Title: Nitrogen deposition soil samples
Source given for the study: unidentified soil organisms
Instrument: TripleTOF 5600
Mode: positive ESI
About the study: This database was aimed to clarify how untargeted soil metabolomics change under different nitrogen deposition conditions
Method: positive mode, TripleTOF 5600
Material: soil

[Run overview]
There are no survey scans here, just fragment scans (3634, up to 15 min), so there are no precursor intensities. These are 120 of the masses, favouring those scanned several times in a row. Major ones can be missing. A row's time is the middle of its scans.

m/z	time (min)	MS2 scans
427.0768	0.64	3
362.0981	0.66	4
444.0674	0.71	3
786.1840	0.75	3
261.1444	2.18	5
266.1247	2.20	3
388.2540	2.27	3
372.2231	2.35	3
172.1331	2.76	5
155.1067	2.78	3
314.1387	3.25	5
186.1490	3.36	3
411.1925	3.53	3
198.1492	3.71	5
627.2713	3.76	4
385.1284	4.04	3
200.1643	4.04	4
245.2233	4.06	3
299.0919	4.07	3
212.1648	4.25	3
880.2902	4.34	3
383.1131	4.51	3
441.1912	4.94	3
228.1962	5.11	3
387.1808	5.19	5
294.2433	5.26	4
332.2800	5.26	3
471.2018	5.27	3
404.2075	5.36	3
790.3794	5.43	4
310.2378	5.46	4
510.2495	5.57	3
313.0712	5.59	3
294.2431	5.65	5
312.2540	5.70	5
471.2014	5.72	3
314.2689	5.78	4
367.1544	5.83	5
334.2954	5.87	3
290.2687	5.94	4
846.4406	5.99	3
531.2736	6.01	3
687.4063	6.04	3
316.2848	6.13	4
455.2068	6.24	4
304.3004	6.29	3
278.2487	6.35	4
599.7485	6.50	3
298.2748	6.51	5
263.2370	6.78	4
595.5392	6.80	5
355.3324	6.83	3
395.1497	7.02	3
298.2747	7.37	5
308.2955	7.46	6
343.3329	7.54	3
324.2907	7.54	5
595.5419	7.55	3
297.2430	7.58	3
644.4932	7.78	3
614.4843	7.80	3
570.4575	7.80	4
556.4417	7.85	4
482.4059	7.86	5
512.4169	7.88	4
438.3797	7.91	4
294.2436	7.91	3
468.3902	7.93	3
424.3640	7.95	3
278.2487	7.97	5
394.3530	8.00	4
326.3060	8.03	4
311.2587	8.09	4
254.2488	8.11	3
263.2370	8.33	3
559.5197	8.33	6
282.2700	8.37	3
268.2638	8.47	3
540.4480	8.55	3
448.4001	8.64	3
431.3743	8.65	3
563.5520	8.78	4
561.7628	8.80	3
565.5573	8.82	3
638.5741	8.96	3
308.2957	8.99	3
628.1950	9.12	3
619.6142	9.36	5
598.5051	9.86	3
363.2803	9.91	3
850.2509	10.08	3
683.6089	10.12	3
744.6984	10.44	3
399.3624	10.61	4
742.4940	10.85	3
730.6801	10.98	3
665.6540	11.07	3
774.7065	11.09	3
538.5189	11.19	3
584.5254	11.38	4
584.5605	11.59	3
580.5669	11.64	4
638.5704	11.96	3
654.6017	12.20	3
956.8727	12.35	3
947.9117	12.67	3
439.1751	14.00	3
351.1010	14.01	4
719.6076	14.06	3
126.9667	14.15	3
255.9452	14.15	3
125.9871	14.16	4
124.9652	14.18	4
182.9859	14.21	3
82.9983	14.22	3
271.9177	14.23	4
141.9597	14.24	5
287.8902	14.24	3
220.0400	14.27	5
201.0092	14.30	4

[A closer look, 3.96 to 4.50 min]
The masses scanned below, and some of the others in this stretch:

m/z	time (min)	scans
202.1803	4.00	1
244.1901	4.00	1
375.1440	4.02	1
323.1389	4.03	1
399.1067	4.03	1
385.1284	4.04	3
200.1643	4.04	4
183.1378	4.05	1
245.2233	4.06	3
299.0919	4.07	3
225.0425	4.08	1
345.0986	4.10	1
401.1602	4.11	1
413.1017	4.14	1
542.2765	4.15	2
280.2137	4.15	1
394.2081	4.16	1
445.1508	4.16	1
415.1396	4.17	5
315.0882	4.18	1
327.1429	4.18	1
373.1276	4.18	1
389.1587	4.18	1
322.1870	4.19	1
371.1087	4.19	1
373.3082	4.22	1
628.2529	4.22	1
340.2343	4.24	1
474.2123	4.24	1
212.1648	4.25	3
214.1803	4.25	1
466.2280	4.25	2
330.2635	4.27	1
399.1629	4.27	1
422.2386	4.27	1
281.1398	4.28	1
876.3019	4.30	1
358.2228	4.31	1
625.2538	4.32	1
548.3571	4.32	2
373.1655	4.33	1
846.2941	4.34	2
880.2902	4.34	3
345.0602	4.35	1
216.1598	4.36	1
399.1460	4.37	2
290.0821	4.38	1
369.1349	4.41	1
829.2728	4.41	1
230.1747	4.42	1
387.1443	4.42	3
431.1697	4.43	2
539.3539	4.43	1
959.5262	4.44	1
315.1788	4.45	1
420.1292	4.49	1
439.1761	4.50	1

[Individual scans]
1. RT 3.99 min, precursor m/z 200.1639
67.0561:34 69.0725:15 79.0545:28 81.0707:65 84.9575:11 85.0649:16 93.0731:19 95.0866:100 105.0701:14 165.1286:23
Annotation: Composition C11H22NO2+; not identified further. (p = 0.98).
Peak formulas, by exact mass:
- 79.0545 C6H7+
- 81.0707 C6H9+
- 85.0649 C5H9O+
- 95.0866 C7H11+
- 105.0701 C8H9+
- 165.1286 C11H17O+ (loss of H2O + NH3)

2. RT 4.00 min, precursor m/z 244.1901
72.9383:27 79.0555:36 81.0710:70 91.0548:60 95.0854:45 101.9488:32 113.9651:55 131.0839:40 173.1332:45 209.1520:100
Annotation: Composition C13H26NO3+; not identified further. (p = 0.99).
Peak formulas, by exact mass:
- 79.0555 C6H7+
- 81.0710 C6H9+
- 91.0548 C7H7+
- 95.0854 C7H11+
- 173.1332 C13H17+
- 209.1520 C13H21O2+ (loss of H2O + NH3)

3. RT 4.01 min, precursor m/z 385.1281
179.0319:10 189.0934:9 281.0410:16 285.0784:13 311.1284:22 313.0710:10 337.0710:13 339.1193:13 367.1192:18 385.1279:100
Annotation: Best ion formula, uncertain: C21H21O7+. (p = 0.80).
Peak formulas, by exact mass:
- 285.0784 C16H13O5+
- 311.1284 C19H19O4+ (loss of C2H2O3)
- 313.0710 C17H13O6+ (loss of C4H8O)
- 337.0710 C19H13O6+
- 367.1192 C21H19O6+ (loss of H2O)
- 385.1279 precursor
Possible structures for C21H20O7 [M+H]+ (probability):
- Ebenfuran VIII, C=C(C)C(O)Cc1c(O)cc2oc(-c3ccc(O)cc3OC)c(C=O)c2c1O 0.05
- Licofuranocoumarin, COc1c2c(cc3oc(=O)c(-c4ccc(O)cc4O)cc13)OC(C(C)(C)O)C2 0.04
- Gancaonin D, COc1ccc(-c2coc3c(CC=C(C)CO)c(O)cc(O)c3c2=O)cc1O 0.03
- C=C(C)C(O)Cc1c(OC)cc2oc(-c3ccc(O)cc3O)c(C=O)c2c1O 0.03
- something else 0.85

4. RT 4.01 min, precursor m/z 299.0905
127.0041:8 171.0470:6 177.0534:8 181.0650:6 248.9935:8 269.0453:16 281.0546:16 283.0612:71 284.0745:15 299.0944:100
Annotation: Likely formula C17H14O5 ([M+H]+, ion C17H15O5+). (p = 0.79).
Peak formulas, by exact mass:
- 127.0041 C5H3O4+
- 177.0534 C10H9O3+
- 181.0650 C13H9O+
- 269.0453 C15H9O5+ (loss of C2H6)
- 283.0612 C16H11O5+ (loss of CH4)
- 299.0944 precursor

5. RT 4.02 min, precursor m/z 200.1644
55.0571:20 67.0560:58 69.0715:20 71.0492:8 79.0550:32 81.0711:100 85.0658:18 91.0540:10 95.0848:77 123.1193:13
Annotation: Composition C11H22NO2+; not identified further. (p = 0.98).
Peak formulas, by exact mass:
- 69.0715 C5H9+
- 71.0492 C4H7O+
- 79.0550 C6H7+
- 81.0711 C6H9+
- 85.0658 C5H9O+
- 91.0540 C7H7+
- 95.0848 C7H11+

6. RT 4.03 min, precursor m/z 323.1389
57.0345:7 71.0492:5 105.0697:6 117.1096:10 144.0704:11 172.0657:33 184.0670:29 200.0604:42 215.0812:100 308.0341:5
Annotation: Low-mass fragments fit 57.0345 C3H5O+.

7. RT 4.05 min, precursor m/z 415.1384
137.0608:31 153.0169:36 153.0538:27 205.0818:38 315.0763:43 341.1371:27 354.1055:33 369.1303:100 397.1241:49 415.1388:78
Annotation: Best ion formula, uncertain: C22H23O8+. (p = 0.57).
Peak formulas, by exact mass:
- 137.0608 C8H9O2+
- 153.0538 C8H9O3+
- 341.1371 C20H21O5+ (loss of C2H2O3)
- 369.1303 C21H21O6+ (loss of CH2O2)
- 415.1388 precursor

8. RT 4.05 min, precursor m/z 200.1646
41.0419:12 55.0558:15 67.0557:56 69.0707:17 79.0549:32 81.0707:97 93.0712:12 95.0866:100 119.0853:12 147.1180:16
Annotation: Composition C11H22NO2+; not identified further. (p = 0.98).
Peak formulas, by exact mass:
- 55.0558 C4H7+
- 67.0557 C5H7+
- 69.0707 C5H9+
- 79.0549 C6H7+
- 81.0707 C6H9+
- 93.0712 C7H9+
- 95.0866 C7H11+
- 119.0853 C9H11+
- 147.1180 C11H15+ (loss of 2 H2O + NH3)

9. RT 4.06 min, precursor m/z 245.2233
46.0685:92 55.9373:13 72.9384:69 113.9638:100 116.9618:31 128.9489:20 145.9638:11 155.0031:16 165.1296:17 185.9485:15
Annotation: Not annotated.

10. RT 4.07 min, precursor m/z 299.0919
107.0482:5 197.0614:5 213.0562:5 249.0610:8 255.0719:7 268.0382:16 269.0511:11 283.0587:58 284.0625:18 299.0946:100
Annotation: Best ion formula, uncertain: C17H15O5+. A better scan would help confirm this.

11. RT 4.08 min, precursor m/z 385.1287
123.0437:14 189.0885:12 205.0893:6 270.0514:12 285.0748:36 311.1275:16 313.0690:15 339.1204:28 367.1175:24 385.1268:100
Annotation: Likely formula C21H20O7 ([M+H]+, ion C21H21O7+). (p = 0.77).
Peak formulas, by exact mass:
- 123.0437 C7H7O2+
- 285.0748 C16H13O5+
- 311.1275 C19H19O4+ (loss of C2H2O3)
- 313.0690 C17H13O6+ (loss of C4H8O)
- 339.1204 C20H19O5+ (loss of CH2O2)
- 367.1175 C21H19O6+ (loss of H2O)
- 385.1268 precursor

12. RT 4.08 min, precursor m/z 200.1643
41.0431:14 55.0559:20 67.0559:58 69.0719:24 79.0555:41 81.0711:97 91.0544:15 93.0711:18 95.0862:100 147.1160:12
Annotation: Composition C11H22NO2+; not identified further. (p = 0.98).
Peak formulas, by exact mass:
- 55.0559 C4H7+
- 67.0559 C5H7+
- 79.0555 C6H7+
- 81.0711 C6H9+
- 91.0544 C7H7+
- 93.0711 C7H9+
- 95.0862 C7H11+
- 147.1160 C11H15+ (loss of 2 H2O + NH3)

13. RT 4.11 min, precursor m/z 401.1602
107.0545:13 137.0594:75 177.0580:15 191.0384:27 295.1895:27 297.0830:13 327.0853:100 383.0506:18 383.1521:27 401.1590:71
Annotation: Best ion formula, uncertain: C22H25O7+. (p = 0.82).
Peak formulas, by exact mass:
- 137.0594 C8H9O2+
- 327.0853 C18H15O6+ (loss of C4H10O)
- 383.1521 C22H23O6+ (loss of H2O)
- 401.1590 precursor
Possible structures for C22H24O7 [M+H]+ (probability):
- Ebenfuran VI, COc1cc(O)ccc1-c1oc2cc(OC)c(CCC(C)(C)O)c(O)c2c1C=O 0.14
- something else 0.86

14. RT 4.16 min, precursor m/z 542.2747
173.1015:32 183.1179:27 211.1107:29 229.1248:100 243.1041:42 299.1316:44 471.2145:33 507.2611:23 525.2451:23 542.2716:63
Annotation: Best ion formula, uncertain: C30H40NO8+. A better scan would help confirm this. (p = 0.90).
Peak formulas, by exact mass:
- 183.1179 C14H15+
- 211.1107 C15H15O+
- 229.1248 C15H17O2+
- 471.2145 C30H31O5+
- 525.2451 C30H37O8+ (loss of NH3)
- 542.2716 precursor

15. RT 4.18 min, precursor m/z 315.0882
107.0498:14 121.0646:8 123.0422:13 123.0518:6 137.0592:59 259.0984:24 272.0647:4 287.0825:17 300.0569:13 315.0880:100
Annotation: Tentative formulas, best first: C18H11N4O2+, score 0.18.

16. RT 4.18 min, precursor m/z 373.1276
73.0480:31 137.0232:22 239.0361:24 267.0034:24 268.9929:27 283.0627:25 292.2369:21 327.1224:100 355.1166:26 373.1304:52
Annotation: Precursor loses H2O to 355.1166, CH2O2 to 327.1224.

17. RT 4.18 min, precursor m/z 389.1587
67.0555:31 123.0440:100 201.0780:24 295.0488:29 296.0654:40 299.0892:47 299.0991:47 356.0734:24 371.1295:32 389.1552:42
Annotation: Low-mass fragments fit 67.0555 C5H7+.

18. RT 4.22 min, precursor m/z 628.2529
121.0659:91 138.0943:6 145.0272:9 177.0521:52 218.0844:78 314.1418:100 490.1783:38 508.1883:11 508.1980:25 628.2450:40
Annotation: Best ion formula, uncertain: C35H35N5NaO5+. (p = 0.51).
Peak formulas, by exact mass:
- 121.0659 C8H9O+
Possible structures for C35H35N5O5 [M+Na]+ (probability):
- COc1ccc(CNC(=O)C2(Cc3ccccc3)N=C(c3ccc(OCCCO)cc3)OC2c2ccccc2CN=[N+]=[N-])cc1 0.12
- something else 0.88

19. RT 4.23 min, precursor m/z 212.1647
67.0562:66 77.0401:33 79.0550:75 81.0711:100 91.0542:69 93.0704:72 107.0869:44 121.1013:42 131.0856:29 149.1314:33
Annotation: Composition C12H22NO2+; not identified further. (p = 1.00).
Peak formulas, by exact mass:
- 77.0401 C6H5+
- 79.0550 C6H7+
- 81.0711 C6H9+
- 91.0542 C7H7+
- 93.0704 C7H9+
- 107.0869 C8H11+
- 121.1013 C9H13+ (loss of C3H9NO2)
- 131.0856 C10H11+
- 149.1314 C11H17+ (loss of CH5NO2)

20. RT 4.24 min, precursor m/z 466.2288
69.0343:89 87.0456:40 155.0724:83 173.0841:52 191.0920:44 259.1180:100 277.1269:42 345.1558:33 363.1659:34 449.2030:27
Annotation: Composition C20H36NO11+; not identified further. (p = 1.00).
Peak formulas, by exact mass:
- 69.0343 C4H5O+
- 87.0456 C4H7O2+
- 191.0920 C8H15O5+
- 259.1180 C12H19O6+
- 277.1269 C12H21O7+
- 345.1558 C16H25O8+
- 363.1659 C16H27O9+
- 449.2030 C20H33O11+ (loss of NH3)

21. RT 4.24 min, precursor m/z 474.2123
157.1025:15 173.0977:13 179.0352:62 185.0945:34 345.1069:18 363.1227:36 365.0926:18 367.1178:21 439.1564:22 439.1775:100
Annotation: Precursor loses H2O + NH3 to 439.1775.

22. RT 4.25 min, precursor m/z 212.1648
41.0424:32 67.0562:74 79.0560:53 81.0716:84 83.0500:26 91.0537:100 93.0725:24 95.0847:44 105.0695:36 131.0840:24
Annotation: Composition C12H22NO2+; not identified further. (p = 1.00).
Peak formulas, by exact mass:
- 79.0560 C6H7+
- 81.0716 C6H9+
- 83.0500 C5H7O+
- 91.0537 C7H7+
- 95.0847 C7H11+
- 105.0695 C8H9+

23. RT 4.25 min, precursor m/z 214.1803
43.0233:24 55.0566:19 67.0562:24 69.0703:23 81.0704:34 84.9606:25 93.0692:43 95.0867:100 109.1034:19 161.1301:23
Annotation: Composition C12H24NO2+; not identified further. (p = 0.99).
Peak formulas, by exact mass:
- 69.0703 C5H9+
- 81.0704 C6H9+
- 93.0692 C7H9+
- 95.0867 C7H11+
Possible structures for C12H20O2 [M+NH4]+ (probability):
- 6-Dodecen-4-olide, CCCCCC=CCC1CCC(=O)O1 0.10
- something else 0.90

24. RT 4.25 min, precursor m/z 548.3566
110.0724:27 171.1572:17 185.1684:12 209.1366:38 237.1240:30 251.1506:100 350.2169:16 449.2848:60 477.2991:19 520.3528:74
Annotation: Likely formula C27H45N7O5 ([M+H]+, ion C27H46N7O5+). A better scan would help confirm this. (p = 0.72).
Peak formulas, by exact mass:
- 110.0724 C5H8N3+
- 237.1240 C12H17N2O3+
- 251.1506 C12H19N4O2+
- 449.2848 C22H37N6O4+ (loss of C5H9NO)
- 477.2991 C27H37N6O2+

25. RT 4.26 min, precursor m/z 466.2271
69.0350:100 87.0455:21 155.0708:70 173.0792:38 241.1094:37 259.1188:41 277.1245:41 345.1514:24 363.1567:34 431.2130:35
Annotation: Composition C20H36NO11+; not identified further. (p = 1.00).
Peak formulas, by exact mass:
- 69.0350 C4H5O+
- 87.0455 C4H7O2+
- 155.0708 C8H11O3+
- 241.1094 C12H17O5+
- 259.1188 C12H19O6+

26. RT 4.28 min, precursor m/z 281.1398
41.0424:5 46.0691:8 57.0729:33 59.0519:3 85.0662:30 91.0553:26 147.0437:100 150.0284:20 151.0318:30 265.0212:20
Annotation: Likely formula C15H20O5 ([M+H]+, ion C15H21O5+). (p = 0.98).
Peak formulas, by exact mass:
- 85.0662 C5H9O+
- 91.0553 C7H7+
- 147.0437 C9H7O2+

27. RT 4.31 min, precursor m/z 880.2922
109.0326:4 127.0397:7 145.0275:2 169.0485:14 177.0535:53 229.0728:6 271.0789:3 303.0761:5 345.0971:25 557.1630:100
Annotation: [M+NH4]+ of C40H46O21; a weak lead is COc1cc(C=CC(=O)OCC2OC(COC(C)=O)(OC3OC(COC(C)=O)C(OC(C)=O)C(O)C3OC(C)=O)C(OC(=O)C=Cc3ccc(O)c(OC)c3)C2O)ccc1O or something close to it. (p = 0.54). Likely class: Carboxylic acids and derivatives.
Peak formulas, by exact mass:
- 127.0397 C6H7O3+
- 169.0485 C8H9O4+
- 177.0535 C10H9O3+
- 229.0728 C10H13O6+
- 345.0971 C18H17O7+
- 557.1630 C28H29O12+

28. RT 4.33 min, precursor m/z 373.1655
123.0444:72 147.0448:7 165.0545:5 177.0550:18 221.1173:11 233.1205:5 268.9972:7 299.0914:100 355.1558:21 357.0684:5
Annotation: Likely formula C21H24O6 ([M+H]+, ion C21H25O6+). (p = 0.94).
Peak formulas, by exact mass:
- 123.0444 C7H7O2+
- 147.0448 C9H7O2+
- 165.0545 C9H9O3+
- 177.0550 C10H9O3+
- 221.1173 C13H17O3+
- 299.0914 C17H15O5+ (loss of C4H10O)
- 355.1558 C21H23O5+ (loss of H2O)

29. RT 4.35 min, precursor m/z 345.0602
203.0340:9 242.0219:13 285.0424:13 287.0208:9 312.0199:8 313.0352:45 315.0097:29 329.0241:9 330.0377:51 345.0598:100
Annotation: Likely formula C17H12O8 ([M+H]+, ion C17H13O8+). (p = 0.97).
Peak formulas, by exact mass:
- 203.0340 C11H7O4+
- 285.0424 C15H9O6+ (loss of C2H4O2)
- 313.0352 C16H9O7+ (loss of CH4O)
- 345.0598 precursor
Possible structures for C17H12O8 [M+H]+ (probability):
- COc1cc2c(=O)oc3c(OC)c(O)cc4c(=O)oc(c1OC)c2c34 0.37
- COc1c(OC)c2oc(=O)c3cc(O)c(O)c4oc(=O)c(c1C)c2c43 0.13
- COc1cc2c(=O)oc3c(OC)c(OC)cc4c(=O)oc(c1O)c2c34 0.10
- COc1cc2oc(=O)c3c(OC)c(O)cc4oc(=O)c(c1OC)c2c43 0.03
- something else 0.37

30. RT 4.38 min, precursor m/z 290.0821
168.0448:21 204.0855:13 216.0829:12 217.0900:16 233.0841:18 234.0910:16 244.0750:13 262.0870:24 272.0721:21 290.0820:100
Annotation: Likely formula C18H11NO3 ([M+H]+, ion C18H12NO3+). (p = 0.94).
Peak formulas, by exact mass:
- 168.0448 C11H6NO+
- 216.0829 C16H10N+ (loss of C2H2O3)
- 234.0910 C16H12NO+ (loss of C2O2)
- 244.0750 C17H10NO+ (loss of CH2O2)
- 262.0870 C17H12NO2+ (loss of CO)
- 272.0721 C18H10NO2+ (loss of H2O)
- 290.0820 precursor
Possible structures for C18H11NO3 [M+H]+ (probability):
- O=C1C(=O)c2c([nH]c3ccccc23)C1=Cc1ccc(O)cc1 0.22
- 6-hydroxy-4-(1H-indol-3-yl)naphthalene-1,2-dione, O=C1C=C(c2c[nH]c3ccccc23)c2cc(O)ccc2C1=O 0.03
- something else 0.75

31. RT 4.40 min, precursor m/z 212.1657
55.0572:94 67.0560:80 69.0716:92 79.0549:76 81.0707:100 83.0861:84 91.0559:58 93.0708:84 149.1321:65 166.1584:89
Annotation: Composition C12H22NO2+; not identified further. (p = 1.00).
Peak formulas, by exact mass:
- 79.0549 C6H7+
- 81.0707 C6H9+
- 83.0861 C6H11+
- 91.0559 C7H7+
- 93.0708 C7H9+
- 149.1321 C11H17+ (loss of CH5NO2)
- 166.1584 C11H20N+ (loss of CH2O2)
Possible structures (probability):
- 12-amino-12-oxododecanoic acid, NC(=O)CCCCCCCCCCC(=O)O as [M+H-H2O]+ (in silico) 0.06
- azacyclotridecane-2,13-dione, O=C1CCCCCCCCCCC(=O)N1 as [M+H]+ 0.06
- something else 0.88

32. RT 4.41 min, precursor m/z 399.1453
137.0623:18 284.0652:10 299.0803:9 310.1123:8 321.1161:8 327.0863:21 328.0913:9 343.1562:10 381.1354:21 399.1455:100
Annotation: Composition C22H23O7+; not identified further. A better scan would help confirm this.

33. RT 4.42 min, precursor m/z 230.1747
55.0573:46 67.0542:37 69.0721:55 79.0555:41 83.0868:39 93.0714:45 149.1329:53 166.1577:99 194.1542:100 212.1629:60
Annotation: Likely formula C12H23NO3 ([M+H]+, ion C12H24NO3+). (p = 0.98). Likely class: Fatty Acyls.
Peak formulas, by exact mass:
- 67.0542 C5H7+
- 79.0555 C6H7+
- 83.0868 C6H11+
- 93.0714 C7H9+
- 149.1329 C11H17+
- 194.1542 C12H20NO+ (loss of 2 H2O)
- 212.1629 C12H22NO2+ (loss of H2O)
Possible structures for C12H23NO3 [M+H]+ (probability):
- 12-amino-12-oxododecanoic acid, NC(=O)CCCCCCCCCCC(=O)O (in silico) 0.20
- something else 0.80

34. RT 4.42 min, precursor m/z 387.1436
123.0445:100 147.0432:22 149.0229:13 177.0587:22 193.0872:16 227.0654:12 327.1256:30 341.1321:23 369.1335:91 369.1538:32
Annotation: Best ion formula, uncertain: C21H23O7+. (p = 0.59).
Peak formulas, by exact mass:
- 123.0445 C7H7O2+
- 147.0432 C9H7O2+
- 149.0229 C8H5O3+
- 193.0872 C11H13O3+
- 327.1256 C19H19O5+ (loss of C2H4O2)
- 369.1335 C21H21O6+ (loss of H2O)

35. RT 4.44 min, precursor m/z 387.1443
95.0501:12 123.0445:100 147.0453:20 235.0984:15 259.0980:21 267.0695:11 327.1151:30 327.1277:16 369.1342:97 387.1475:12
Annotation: Best ion formula, uncertain: C21H23O7+. (p = 0.62).
Peak formulas, by exact mass:
- 95.0501 C6H7O+
- 123.0445 C7H7O2+
- 147.0453 C9H7O2+
- 235.0984 C13H15O4+
- 259.0980 C15H15O4+
- 369.1342 C21H21O6+ (loss of H2O)
- 387.1475 precursor

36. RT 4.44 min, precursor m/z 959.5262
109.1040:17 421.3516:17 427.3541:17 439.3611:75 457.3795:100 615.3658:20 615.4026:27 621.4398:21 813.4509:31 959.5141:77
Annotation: Best ion formula, uncertain: C48H79O19+. (p = 0.51).
Peak formulas, by exact mass:
- 421.3516 C23H49O6+
- 427.3541 C29H47O2+
- 439.3611 C30H47O2+
- 457.3795 C34H49+
- 615.3658 C28H55O14+
- 621.4398 C36H61O8+
- 959.5141 precursor
Possible structures for C48H78O19 [M+H]+ (probability):
- CC1OC(OC2C(OC3C(OC4CCC5(C)C(CCC6(C)C5CC=C5C7CC(C)(CO)CC(O)C7(C)CCC56C)C4(C)CO)OC(C(=O)O)C(O)C3O)OC(CO)C(O)C2O)C(O)C(O)C1O 0.34
- soyasaponin A3, CC1OC(OC2C(OC3C(OC4CCC5(C)C(CCC6(C)C5CC=C5C7CC(C)(C)C(O)C(O)C7(C)CCC56C)C4(C)CO)OC(C(=O)O)C(O)C3O)OC(CO)C(O)C2O)C(O)C(O)C1O 0.05
- something else 0.61

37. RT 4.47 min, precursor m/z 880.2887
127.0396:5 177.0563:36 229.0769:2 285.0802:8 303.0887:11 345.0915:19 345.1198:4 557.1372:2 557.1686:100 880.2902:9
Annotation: [M+NH4]+ of C40H46O21; a weak lead is COc1cc(C=CC(=O)OCC2OC(COC(C)=O)(OC3OC(COC(C)=O)C(OC(C)=O)C(O)C3OC(C)=O)C(OC(=O)C=Cc3ccc(O)c(OC)c3)C2O)ccc1O or something close to it. (p = 0.54). Likely class: Carboxylic acids and derivatives.
Peak formulas, by exact mass:
- 127.0396 C6H7O3+
- 177.0563 C10H9O3+
- 285.0802 C9H17O10+
- 303.0887 C16H15O6+
- 345.0915 C25H13O2+
- 345.1198 C15H21O9+
- 880.2902 precursor

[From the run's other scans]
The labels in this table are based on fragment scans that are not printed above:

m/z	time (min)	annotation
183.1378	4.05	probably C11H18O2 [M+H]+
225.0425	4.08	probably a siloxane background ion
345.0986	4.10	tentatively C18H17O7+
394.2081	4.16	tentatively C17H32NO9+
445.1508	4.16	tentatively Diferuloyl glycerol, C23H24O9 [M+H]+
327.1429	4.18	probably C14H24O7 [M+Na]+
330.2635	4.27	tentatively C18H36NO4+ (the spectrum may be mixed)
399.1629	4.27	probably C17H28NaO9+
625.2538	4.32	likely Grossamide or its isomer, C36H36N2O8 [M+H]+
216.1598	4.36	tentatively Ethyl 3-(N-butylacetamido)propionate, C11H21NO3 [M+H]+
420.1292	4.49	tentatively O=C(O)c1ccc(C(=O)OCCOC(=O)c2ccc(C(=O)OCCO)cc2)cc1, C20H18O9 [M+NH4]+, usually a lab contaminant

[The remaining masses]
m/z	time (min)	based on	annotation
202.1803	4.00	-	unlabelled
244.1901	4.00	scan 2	C13H26NO3+
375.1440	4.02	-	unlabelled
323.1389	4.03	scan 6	unlabelled
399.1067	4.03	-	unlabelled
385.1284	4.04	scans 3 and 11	probably C21H20O7 [M+H]+
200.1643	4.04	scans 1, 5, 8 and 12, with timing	probably [M+NH4]+ of the molecule that gives 183.1378 (C11H18O2)
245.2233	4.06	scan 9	unlabelled
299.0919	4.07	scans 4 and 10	probably C17H14O5 [M+H]+
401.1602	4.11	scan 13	tentatively C22H25O7+
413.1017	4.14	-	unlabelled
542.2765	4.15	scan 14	tentatively C30H40NO8+
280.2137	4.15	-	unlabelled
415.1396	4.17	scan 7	tentatively C22H23O8+
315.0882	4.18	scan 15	unlabelled
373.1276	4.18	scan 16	unlabelled
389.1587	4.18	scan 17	unlabelled
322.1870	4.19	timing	probably [M+NH4]+ of the molecule that gives 327.1429 (C14H24O7)
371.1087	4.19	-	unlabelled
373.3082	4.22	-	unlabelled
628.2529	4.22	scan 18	tentatively C35H35N5NaO5+
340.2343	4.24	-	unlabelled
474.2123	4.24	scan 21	unlabelled
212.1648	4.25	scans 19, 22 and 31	C12H22NO2+
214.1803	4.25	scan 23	C12H24NO2+
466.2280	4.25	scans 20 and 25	C20H36NO11+
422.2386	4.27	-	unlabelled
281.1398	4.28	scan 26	probably C15H20O5 [M+H]+
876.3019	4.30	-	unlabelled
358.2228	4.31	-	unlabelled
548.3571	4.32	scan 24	probably C27H45N7O5 [M+H]+
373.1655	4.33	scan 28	probably C21H24O6 [M+H]+
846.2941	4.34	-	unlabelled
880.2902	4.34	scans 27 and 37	tentatively COc1cc(C=CC(=O)OCC2OC(COC(C)=O)(OC3OC(COC(C)=O)C(OC(C)=O)C(O)C3OC(C)=O)C(OC(=O)C=Cc3ccc(O)c(OC)c3)C2O)ccc1O or an isomer, C40H46O21 [M+NH4]+
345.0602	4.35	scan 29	probably C17H12O8 [M+H]+
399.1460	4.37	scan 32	probably C22H23O7+
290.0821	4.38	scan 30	probably C18H11NO3 [M+H]+
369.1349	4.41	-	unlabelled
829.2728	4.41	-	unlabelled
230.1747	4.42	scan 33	probably C12H23NO3 [M+H]+
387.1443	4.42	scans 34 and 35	tentatively C21H23O7+
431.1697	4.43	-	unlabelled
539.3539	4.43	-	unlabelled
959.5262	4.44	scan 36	tentatively C48H79O19+
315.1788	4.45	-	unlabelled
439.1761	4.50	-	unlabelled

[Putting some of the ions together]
- At 4.05 min, 2 masses probably come from one molecule, C11H18O2: 183.1378 [M+H]+ and 200.1643 [M+NH4]+.
- At 4.18 min, 2 masses probably come from one molecule, C14H24O7: 327.1429 [M+Na]+ and 322.1870 [M+NH4]+.